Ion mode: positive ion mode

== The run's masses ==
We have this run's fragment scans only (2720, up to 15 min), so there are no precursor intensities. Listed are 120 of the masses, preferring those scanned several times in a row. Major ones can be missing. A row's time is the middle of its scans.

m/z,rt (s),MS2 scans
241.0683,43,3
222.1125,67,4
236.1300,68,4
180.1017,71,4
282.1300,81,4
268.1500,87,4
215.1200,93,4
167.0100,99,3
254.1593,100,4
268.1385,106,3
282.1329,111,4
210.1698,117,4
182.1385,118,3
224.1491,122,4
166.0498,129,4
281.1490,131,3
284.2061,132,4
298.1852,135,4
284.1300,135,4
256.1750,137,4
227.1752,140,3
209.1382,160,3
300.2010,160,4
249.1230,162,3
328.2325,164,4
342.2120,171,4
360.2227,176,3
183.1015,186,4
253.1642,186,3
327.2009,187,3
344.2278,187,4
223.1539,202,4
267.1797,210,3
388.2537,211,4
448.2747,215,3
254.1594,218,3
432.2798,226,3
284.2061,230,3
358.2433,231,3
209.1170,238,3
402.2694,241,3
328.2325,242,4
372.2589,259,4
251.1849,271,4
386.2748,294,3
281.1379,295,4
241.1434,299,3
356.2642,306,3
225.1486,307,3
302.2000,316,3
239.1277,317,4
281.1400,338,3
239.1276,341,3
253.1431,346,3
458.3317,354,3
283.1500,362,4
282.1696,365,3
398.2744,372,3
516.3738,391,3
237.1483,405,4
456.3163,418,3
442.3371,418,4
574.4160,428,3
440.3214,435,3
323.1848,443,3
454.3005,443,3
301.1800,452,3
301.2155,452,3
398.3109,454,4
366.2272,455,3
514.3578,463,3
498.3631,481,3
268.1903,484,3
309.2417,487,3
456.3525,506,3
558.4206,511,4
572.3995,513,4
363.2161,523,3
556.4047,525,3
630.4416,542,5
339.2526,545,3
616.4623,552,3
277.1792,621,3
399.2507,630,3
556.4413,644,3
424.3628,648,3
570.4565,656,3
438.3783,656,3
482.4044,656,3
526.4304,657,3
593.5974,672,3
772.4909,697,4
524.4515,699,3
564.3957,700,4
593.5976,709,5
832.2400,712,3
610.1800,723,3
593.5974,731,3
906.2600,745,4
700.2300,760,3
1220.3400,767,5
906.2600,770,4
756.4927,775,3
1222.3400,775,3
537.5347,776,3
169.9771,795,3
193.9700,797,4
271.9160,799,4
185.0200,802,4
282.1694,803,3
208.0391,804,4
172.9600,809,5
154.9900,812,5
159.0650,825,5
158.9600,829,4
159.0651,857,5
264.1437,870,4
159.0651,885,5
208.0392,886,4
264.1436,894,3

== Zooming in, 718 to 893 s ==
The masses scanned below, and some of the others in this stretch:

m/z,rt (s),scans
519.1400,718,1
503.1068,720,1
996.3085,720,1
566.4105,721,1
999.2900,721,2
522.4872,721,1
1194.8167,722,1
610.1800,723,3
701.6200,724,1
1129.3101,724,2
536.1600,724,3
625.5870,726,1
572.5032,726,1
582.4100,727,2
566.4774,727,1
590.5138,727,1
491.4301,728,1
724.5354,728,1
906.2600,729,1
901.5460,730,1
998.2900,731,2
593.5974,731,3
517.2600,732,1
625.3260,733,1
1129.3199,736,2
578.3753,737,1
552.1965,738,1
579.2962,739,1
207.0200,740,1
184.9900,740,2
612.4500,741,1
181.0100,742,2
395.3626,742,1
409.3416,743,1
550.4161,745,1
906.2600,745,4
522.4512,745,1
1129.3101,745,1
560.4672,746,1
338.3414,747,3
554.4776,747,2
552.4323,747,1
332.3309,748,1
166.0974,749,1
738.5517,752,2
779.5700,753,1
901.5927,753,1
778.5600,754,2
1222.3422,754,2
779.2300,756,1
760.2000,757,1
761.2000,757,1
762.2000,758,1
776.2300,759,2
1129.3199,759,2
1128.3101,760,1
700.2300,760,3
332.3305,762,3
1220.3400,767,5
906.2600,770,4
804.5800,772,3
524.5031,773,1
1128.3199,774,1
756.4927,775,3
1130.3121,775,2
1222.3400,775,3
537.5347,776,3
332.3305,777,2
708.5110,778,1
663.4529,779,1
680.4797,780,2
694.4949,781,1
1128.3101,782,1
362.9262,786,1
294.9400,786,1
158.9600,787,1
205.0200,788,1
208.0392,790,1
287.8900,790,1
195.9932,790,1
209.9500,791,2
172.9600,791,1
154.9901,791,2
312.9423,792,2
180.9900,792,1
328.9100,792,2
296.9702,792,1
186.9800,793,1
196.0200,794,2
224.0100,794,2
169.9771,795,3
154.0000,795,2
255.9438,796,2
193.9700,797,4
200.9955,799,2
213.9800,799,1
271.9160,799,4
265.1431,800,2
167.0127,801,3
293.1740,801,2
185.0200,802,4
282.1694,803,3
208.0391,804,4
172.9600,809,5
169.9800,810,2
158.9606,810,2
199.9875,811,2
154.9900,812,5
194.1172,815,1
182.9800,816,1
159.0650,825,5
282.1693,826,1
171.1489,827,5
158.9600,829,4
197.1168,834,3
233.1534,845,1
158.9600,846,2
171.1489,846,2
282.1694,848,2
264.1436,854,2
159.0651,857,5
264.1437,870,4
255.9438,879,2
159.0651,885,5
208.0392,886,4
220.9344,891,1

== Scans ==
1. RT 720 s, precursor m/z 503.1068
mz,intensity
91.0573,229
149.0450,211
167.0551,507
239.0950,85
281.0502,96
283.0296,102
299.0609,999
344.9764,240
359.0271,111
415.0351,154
Reads as siloxane background ion.

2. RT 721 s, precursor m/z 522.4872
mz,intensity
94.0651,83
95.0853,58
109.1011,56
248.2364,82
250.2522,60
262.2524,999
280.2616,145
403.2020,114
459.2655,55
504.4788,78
A weak lead: Cer 33:2;O2, C33H63NO3, [M+H]+.

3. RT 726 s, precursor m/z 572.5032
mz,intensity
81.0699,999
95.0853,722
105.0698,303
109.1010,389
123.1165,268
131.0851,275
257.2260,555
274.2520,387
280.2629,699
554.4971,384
Ion formula probably C37H66NO3+.

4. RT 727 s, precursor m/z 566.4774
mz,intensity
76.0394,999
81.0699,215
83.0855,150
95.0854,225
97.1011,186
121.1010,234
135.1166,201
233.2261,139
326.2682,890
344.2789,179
The ion is C34H64NO5+. Likely class: Carboxylic acids and derivatives.

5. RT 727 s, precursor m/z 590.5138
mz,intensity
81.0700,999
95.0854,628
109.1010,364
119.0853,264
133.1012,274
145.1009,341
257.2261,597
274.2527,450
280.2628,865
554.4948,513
A weak lead: Cer 37:4;O3, C37H67NO4, [M+H]+.

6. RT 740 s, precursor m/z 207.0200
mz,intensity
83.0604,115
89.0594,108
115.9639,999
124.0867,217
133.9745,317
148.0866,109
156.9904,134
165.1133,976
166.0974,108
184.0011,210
No formula scored well. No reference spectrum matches.

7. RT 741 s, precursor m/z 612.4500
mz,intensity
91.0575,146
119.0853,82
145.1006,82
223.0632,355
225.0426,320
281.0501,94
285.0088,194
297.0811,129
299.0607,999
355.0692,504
Fragments with one fitting formula: 119.0853 C9H11+. No formula scored well. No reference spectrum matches.

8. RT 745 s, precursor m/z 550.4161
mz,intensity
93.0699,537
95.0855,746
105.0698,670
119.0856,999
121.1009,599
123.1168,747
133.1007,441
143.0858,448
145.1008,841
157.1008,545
Fragments with one fitting formula: 157.1008 C12H13+, 123.1168 C9H15+, 119.0856 C9H11+, 105.0698 C8H9+, 95.0855 C7H11+. No formula scored well. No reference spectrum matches.

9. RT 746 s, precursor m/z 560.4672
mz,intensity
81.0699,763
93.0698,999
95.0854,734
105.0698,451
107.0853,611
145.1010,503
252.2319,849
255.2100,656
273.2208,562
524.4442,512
Assigned product ions: 252.2319 C16H30NO+, 93.0698 C7H9+. Ion formula probably C35H62NO4+.

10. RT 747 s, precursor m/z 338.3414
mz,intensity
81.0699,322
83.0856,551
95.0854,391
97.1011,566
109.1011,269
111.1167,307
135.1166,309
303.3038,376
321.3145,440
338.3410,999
The ion is C22H44NO+. Likely class: Fatty Acyls. Possibly formed in the source.

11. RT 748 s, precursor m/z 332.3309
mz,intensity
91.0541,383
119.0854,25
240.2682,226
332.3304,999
Benzyl-dimethyl-tetradecylammonium, CCCCCCCCCCCCCC[N+](C)(C)Cc1ccccc1 or a close isomer (C23H42N, [M]+). Likely class: Benzene and substituted derivatives.

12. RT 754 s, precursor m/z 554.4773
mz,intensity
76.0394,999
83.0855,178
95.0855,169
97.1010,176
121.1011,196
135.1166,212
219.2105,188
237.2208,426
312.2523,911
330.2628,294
Assigned ions: 330.2628 C18H36NO4+, 312.2523 C18H34NO3+, 237.2208 C16H29O+, 219.2105 C16H27+, 135.1166 C10H15+, 76.0394 C2H6NO2+. The ion is C33H64NO5+. Likely class: Carboxylic acids and derivatives.

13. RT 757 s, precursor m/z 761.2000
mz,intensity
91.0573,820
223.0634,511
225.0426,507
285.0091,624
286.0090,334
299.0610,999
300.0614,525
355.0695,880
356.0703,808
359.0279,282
Reads as siloxane background ion.

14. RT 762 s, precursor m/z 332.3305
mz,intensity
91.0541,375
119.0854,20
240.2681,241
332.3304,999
Benzyl-dimethyl-tetradecylammonium, CCCCCCCCCCCCCC[N+](C)(C)Cc1ccccc1 or a close isomer (C23H42N, [M]+). Likely class: Benzene and substituted derivatives.

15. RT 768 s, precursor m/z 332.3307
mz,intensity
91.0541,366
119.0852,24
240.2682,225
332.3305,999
Benzyl-dimethyl-tetradecylammonium, CCCCCCCCCCCCCC[N+](C)(C)Cc1ccccc1 or a close isomer (C23H42N, [M]+). Likely class: Benzene and substituted derivatives.

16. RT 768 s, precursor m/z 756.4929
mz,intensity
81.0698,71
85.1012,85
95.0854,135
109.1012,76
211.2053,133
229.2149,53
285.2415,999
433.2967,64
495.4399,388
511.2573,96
sulfoquinovosyldiacylglycerol; SQDG 14:0_14:0; C37H70O12S; [M+NH4]+. The spectrum gives chain length, not branching or attachment site.

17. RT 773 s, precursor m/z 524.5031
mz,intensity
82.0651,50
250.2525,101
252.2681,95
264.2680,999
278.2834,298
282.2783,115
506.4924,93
[M+H]+ of Cer 18:1;O2/15:0, C33H65NO3 (rule-based lipid annotation).

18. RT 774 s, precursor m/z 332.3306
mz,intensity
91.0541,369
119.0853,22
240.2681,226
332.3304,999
Benzyl-dimethyl-tetradecylammonium, CCCCCCCCCCCCCC[N+](C)(C)Cc1ccccc1 or a close isomer (C23H42N, [M]+). Likely class: Benzene and substituted derivatives.

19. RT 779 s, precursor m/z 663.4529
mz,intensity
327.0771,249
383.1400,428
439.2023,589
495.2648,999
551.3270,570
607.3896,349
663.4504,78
Fragment formulas: 551.3270 C34H48O4P+, 495.2648 C30H40O4P+, 439.2023 C26H32O4P+. Neutral formula C42H63O4P ([M+H]+); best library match Tris(2,4-di-tert-butylphenyl)phosphate, SMILES CC(C)(C)c1cc(C(C)(C)C)ccc1OP(=O)(Oc1ccc(C(C)(C)C)cc1C(C)(C)C)Oc1ccc(C(C)(C)C)cc1C(C)(C)C. Compound class: Organic acids and derivatives > Organic phosphoric acids and derivatives.

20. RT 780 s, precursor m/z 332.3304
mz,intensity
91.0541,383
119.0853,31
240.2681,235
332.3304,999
Assigned product ions: 240.2681 C16H34N+, 119.0853 C9H11+, 91.0541 C7H7+. Benzyl-dimethyl-tetradecylammonium, CCCCCCCCCCCCCC[N+](C)(C)Cc1ccccc1 or a close isomer (C23H42N, [M]+). Likely class: Benzene and substituted derivatives.

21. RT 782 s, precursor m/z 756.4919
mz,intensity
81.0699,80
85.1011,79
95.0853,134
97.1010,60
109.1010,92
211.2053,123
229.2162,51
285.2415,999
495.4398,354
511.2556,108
Fragment formulas: 495.4398 C31H59O4+, 285.2415 C17H33O3+, 95.0853 C7H11+. sulfoquinovosyldiacylglycerol; SQDG 14:0_14:0; C37H70O12S; [M+NH4]+.

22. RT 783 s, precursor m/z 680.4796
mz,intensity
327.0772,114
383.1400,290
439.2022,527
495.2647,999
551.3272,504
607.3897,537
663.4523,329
Elutes with scan 19, and the two masses fit one molecule, C42H63O4P, as [M+H]+ there and [M+NH4]+ here. Assigned ions: 607.3897 C38H56O4P+, 551.3272 C34H48O4P+, 495.2647 C30H40O4P+, 439.2022 C26H32O4P+. Tris(2,4-di-tert-butylphenyl)phosphate, CC(C)(C)c1ccc(OP(=O)(Oc2ccc(C(C)(C)C)cc2C(C)(C)C)Oc2ccc(C(C)(C)C)cc2C(C)(C)C)c(C(C)(C)C)c1 or a close isomer (C42H63O4P, [M+NH4]+). Likely class: Organic phosphoric acids and derivatives.
Ranked candidates for C42H63O4P [M+NH4]+: Tris(2,4-di-tert-butylphenyl)phosphate, CC(C)(C)c1ccc(OP(=O)(Oc2ccc(C(C)(C)C)cc2C(C)(C)C)Oc2ccc(C(C)(C)C)cc2C(C)(C)C)c(C(C)(C)C)c1: 42%; none of these: 58%

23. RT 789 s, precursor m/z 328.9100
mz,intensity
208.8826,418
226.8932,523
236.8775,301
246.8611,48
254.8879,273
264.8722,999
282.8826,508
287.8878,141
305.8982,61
Reads as inorganic or metal-containing ion.

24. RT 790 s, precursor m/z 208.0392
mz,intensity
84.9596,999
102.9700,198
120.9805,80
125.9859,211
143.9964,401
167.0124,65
Probably not a sample metabolite as such: calcium adduct ion, CaC7H10N3O2+.

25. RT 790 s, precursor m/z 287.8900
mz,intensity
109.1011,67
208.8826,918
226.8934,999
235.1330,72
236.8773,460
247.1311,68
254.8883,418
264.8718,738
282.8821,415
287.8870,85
Reads as inorganic or metal-containing ion.

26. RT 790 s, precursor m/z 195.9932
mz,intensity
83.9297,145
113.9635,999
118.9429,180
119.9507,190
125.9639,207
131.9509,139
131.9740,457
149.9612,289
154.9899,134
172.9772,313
Reads as inorganic or metal-containing ion.

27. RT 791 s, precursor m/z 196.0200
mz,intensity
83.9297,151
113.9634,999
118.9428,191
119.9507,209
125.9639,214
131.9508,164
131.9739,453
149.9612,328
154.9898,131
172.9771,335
Reads as inorganic or metal-containing ion.

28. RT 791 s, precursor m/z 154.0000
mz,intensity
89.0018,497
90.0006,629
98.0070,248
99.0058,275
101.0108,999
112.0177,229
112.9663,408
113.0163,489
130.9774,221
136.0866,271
No formula scored well. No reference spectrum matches.

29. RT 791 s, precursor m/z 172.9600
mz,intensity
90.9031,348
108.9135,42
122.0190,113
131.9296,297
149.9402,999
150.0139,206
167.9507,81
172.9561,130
Reads as inorganic or metal-containing ion.

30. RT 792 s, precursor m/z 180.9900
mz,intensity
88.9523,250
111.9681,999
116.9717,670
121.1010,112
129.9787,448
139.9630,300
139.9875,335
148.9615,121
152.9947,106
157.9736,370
Reads as inorganic or metal-containing ion.

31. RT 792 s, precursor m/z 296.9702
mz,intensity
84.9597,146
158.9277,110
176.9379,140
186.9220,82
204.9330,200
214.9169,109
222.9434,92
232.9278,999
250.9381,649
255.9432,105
Reads as inorganic or metal-containing ion.

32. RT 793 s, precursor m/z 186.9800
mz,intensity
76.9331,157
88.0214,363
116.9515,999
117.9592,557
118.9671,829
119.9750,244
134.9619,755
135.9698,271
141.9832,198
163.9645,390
Reads as inorganic or metal-containing ion.

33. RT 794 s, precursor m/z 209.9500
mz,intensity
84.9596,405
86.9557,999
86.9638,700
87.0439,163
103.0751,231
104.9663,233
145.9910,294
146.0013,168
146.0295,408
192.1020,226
No formula scored well. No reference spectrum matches.

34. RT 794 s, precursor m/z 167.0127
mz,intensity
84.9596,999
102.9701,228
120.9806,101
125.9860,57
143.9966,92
Reads as inorganic or metal-containing ion.

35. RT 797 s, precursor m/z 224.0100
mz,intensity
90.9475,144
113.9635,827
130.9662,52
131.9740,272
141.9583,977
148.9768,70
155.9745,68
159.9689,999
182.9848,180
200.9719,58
Reads as inorganic or metal-containing ion.

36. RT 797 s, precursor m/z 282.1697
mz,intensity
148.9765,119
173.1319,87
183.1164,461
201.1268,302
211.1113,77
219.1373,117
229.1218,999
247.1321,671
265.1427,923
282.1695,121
Likely formula C15H20O4 ([M+NH4]+, ion C15H24NO4+). Likely class: Prenol lipids.

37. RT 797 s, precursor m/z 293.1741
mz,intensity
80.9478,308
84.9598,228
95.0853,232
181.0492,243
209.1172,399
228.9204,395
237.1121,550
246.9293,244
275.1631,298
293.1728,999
Fragments: 275.1631 C17H23O3+, 237.1121 C13H17O4+, 209.1172 C12H17O3+, 181.0492 C9H9O4+, 95.0853 C7H11+. The ion is C17H25O4+.

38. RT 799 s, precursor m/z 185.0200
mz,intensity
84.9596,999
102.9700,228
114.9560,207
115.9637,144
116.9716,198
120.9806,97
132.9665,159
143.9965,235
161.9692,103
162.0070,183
Reads as inorganic or metal-containing ion.

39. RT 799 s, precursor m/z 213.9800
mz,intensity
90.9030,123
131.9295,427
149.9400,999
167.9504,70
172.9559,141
Reads as inorganic or metal-containing ion.

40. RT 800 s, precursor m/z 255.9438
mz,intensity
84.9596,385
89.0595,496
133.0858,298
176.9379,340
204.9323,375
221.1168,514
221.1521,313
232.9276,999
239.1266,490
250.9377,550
Reads as inorganic or metal-containing ion. This scan alone may not settle the call.

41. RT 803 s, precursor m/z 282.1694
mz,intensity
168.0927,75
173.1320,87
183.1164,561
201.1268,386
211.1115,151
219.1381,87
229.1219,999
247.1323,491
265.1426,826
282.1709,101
Likely formula C15H20O4 ([M+NH4]+, ion C15H24NO4+). Likely class: Prenol lipids.

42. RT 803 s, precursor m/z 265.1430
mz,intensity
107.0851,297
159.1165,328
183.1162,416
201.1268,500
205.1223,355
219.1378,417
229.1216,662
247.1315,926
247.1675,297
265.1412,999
Likely formula C15H20O4 ([M+H]+, ion C15H21O4+). Likely class: Prenol lipids.

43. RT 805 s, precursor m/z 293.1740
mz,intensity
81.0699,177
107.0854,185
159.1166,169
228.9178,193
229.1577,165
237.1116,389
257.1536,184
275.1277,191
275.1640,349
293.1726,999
Fragments: 275.1640 C17H23O3+, 237.1116 C13H17O4+, 107.0854 C8H11+. The ion is C17H25O4+.

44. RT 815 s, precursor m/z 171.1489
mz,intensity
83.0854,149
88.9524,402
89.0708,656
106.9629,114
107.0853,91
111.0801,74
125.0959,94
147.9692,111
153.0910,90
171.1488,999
Likely formula C9H18N2O ([M+H]+, ion C9H19N2O+).

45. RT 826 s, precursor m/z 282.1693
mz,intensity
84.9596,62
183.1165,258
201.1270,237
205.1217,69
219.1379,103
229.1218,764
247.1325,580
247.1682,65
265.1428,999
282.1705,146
Likely formula C15H20O4 ([M+NH4]+, ion C15H24NO4+). Likely class: Prenol lipids.

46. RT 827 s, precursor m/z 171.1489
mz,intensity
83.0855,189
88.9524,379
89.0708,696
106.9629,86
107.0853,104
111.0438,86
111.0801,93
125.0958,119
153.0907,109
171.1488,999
Likely formula C9H18N2O ([M+H]+, ion C9H19N2O+).

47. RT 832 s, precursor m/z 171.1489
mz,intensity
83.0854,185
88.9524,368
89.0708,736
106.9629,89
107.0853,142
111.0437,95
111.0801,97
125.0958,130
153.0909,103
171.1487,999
Fragments: 125.0958 C8H13O+, 107.0853 C8H11+, 89.0708 C3H9N2O+, 83.0854 C6H11+. Likely formula C9H18N2O ([M+H]+, ion C9H19N2O+).

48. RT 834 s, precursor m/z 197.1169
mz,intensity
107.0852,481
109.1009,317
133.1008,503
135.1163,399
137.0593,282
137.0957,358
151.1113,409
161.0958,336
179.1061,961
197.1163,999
Likely formula C11H16O3 ([M+H]+, ion C11H17O3+).

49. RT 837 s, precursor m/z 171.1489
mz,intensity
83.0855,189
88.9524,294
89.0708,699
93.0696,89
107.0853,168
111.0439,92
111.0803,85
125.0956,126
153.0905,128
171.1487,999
Likely formula C9H18N2O ([M+H]+, ion C9H19N2O+).

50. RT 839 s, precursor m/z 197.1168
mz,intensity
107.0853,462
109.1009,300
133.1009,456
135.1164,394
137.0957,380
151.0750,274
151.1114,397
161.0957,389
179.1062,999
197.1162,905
Likely formula C11H16O3 ([M+H]+, ion C11H17O3+).

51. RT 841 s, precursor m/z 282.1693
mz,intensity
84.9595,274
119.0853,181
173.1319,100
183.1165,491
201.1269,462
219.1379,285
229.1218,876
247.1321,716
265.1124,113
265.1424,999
Peaks explained: 265.1424 C15H21O4+, 247.1321 C15H19O3+, 229.1218 C15H17O2+, 219.1379 C14H19O2+, 201.1269 C14H17O+, 183.1165 C14H15+. Likely formula C15H20O4 ([M+NH4]+, ion C15H24NO4+). Likely class: Prenol lipids.

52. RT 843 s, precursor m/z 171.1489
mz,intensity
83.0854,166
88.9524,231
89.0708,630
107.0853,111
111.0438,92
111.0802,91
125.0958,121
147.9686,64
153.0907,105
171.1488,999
Likely formula C9H18N2O ([M+H]+, ion C9H19N2O+).

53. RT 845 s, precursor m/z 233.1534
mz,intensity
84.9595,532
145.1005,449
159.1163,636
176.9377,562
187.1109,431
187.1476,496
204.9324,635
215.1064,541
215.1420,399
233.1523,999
The ion is C15H21O2+.
Ranked candidates for C15H20O2 [M+H]+: C=C1C(=O)OC2CC3(C)CCCC(=C)C3CC12: 49%; none of these: 51%

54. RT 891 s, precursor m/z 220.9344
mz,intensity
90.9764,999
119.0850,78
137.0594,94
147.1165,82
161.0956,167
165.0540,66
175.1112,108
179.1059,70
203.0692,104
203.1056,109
No formula scored well. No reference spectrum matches.

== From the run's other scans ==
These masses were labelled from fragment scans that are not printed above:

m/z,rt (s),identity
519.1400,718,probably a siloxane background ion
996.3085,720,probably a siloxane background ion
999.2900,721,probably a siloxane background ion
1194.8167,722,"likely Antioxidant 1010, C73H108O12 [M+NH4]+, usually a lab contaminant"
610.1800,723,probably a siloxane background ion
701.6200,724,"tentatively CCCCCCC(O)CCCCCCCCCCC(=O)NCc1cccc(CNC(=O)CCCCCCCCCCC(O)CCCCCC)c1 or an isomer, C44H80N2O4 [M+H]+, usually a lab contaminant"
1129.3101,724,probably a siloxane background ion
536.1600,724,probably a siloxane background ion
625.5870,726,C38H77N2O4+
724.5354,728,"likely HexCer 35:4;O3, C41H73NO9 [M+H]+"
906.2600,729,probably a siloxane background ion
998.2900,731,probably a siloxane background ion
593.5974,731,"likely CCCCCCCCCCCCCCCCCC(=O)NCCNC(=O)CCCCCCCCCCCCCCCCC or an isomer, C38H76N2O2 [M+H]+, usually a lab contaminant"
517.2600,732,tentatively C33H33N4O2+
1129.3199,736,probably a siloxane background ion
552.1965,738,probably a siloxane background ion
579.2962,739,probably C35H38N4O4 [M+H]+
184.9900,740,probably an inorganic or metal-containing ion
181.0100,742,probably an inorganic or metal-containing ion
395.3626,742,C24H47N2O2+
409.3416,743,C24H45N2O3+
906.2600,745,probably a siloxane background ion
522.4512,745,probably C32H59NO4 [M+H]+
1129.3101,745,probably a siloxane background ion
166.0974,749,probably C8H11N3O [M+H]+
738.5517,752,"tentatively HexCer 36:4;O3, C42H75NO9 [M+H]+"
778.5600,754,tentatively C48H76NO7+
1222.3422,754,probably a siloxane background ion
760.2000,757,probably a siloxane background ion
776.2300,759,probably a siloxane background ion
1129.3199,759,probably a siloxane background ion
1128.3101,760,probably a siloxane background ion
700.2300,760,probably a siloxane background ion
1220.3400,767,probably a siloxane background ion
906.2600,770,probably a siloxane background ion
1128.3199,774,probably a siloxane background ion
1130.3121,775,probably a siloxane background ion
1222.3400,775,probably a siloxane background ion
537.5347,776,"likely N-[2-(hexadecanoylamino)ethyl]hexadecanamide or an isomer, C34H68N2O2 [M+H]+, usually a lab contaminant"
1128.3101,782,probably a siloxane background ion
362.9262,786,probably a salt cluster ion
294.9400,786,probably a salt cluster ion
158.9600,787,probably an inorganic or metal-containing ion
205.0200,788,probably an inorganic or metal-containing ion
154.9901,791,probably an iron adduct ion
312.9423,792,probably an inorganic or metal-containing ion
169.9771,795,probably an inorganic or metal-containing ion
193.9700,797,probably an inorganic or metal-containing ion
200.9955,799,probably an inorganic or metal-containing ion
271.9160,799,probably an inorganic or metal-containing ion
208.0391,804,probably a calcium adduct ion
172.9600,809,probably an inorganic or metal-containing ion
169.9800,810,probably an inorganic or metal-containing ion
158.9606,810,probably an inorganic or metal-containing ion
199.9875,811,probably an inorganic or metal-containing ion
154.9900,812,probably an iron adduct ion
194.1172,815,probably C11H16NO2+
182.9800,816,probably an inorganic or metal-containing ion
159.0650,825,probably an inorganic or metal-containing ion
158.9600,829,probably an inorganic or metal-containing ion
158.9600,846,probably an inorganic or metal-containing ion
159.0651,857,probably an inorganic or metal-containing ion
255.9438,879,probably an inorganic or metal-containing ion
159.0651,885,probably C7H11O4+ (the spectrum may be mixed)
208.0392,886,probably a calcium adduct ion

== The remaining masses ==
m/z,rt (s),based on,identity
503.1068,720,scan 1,probably a siloxane background ion
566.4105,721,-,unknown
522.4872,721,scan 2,"tentatively Cer 33:2;O2, C33H63NO3 [M+H]+"
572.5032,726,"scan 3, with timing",probably [M+H-H2O]+ of the molecule that gives 590.5138 (tentatively Cer 37:4;O3)
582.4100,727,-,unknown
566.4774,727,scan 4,C34H64NO5+
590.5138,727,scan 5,"tentatively Cer 37:4;O3, C37H67NO4 [M+H]+"
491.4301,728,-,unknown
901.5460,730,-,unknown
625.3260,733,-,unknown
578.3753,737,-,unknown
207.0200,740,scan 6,unknown
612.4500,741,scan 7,unknown
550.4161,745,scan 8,unknown
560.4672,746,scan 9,tentatively C35H62NO4+
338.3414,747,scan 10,C22H44NO+
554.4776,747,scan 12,C33H64NO5+
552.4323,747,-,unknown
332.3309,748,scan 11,"Benzyl-dimethyl-tetradecylammonium or an isomer, C23H42N [M]+, usually a lab contaminant"
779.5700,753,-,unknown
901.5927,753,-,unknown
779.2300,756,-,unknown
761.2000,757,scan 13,probably a siloxane background ion
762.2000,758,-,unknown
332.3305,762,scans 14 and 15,"Benzyl-dimethyl-tetradecylammonium or an isomer, C23H42N [M]+, usually a lab contaminant"
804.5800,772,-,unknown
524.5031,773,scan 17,"Cer 18:1;O2/15:0, C33H65NO3 [M+H]+"
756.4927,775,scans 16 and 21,"SQDG 14:0_14:0, C37H70O12S [M+NH4]+"
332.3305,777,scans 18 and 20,"Benzyl-dimethyl-tetradecylammonium or an isomer, C23H42N [M]+, usually a lab contaminant"
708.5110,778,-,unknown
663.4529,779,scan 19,"putatively Tris(2,4-di-tert-butylphenyl)phosphate, C42H63O4P [M+H]+, usually a lab contaminant"
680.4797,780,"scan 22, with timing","probably [M+NH4]+ of the molecule that gives 663.4529 (putatively Tris(2,4-di-tert-butylphenyl)phosphate), usually a lab contaminant"
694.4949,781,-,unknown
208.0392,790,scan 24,probably a calcium adduct ion
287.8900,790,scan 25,probably an inorganic or metal-containing ion
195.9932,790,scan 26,probably an inorganic or metal-containing ion
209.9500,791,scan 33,unknown
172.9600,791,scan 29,probably an inorganic or metal-containing ion
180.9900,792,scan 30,probably an inorganic or metal-containing ion
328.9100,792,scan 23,probably an inorganic or metal-containing ion
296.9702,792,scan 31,probably an inorganic or metal-containing ion
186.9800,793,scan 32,probably an inorganic or metal-containing ion
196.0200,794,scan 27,probably an inorganic or metal-containing ion
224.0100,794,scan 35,probably an inorganic or metal-containing ion
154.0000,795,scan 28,unknown
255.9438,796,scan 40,probably an inorganic or metal-containing ion
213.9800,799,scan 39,probably an inorganic or metal-containing ion
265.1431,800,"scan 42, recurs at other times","probably C15H20O4 [M+H]+ (perhaps background, or a peak's tail)"
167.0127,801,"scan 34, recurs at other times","probably an inorganic or metal-containing ion (perhaps background, or a peak's tail)"
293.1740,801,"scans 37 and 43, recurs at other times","C17H25O4+ (perhaps background, or a peak's tail)"
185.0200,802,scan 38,probably an inorganic or metal-containing ion
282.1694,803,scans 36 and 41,probably C15H20O4 [M+NH4]+
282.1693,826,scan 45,probably C15H20O4 [M+NH4]+
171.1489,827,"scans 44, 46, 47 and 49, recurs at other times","probably C9H18N2O [M+H]+ (perhaps background, or a peak's tail)"
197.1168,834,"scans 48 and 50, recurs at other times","probably C11H16O3 [M+H]+ (perhaps background, or a peak's tail)"
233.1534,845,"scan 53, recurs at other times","C15H21O2+ (perhaps background, or a peak's tail)"
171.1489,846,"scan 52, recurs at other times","probably C9H18N2O [M+H]+ (perhaps background, or a peak's tail)"
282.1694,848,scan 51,probably C15H20O4 [M+NH4]+
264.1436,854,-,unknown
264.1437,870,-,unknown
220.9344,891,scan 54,unknown

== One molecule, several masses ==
- At 727 s, 2 masses probably come from one molecule, tentatively Cer 37:4;O3 (C37H67NO4): 590.5138 [M+H]+ and 572.5032 [M+H-H2O]+.
- At 779 s, 2 masses probably come from one molecule, putatively Tris(2,4-di-tert-butylphenyl)phosphate (C42H63O4P), usually a lab contaminant: 663.4529 [M+H]+ and 680.4797 [M+NH4]+.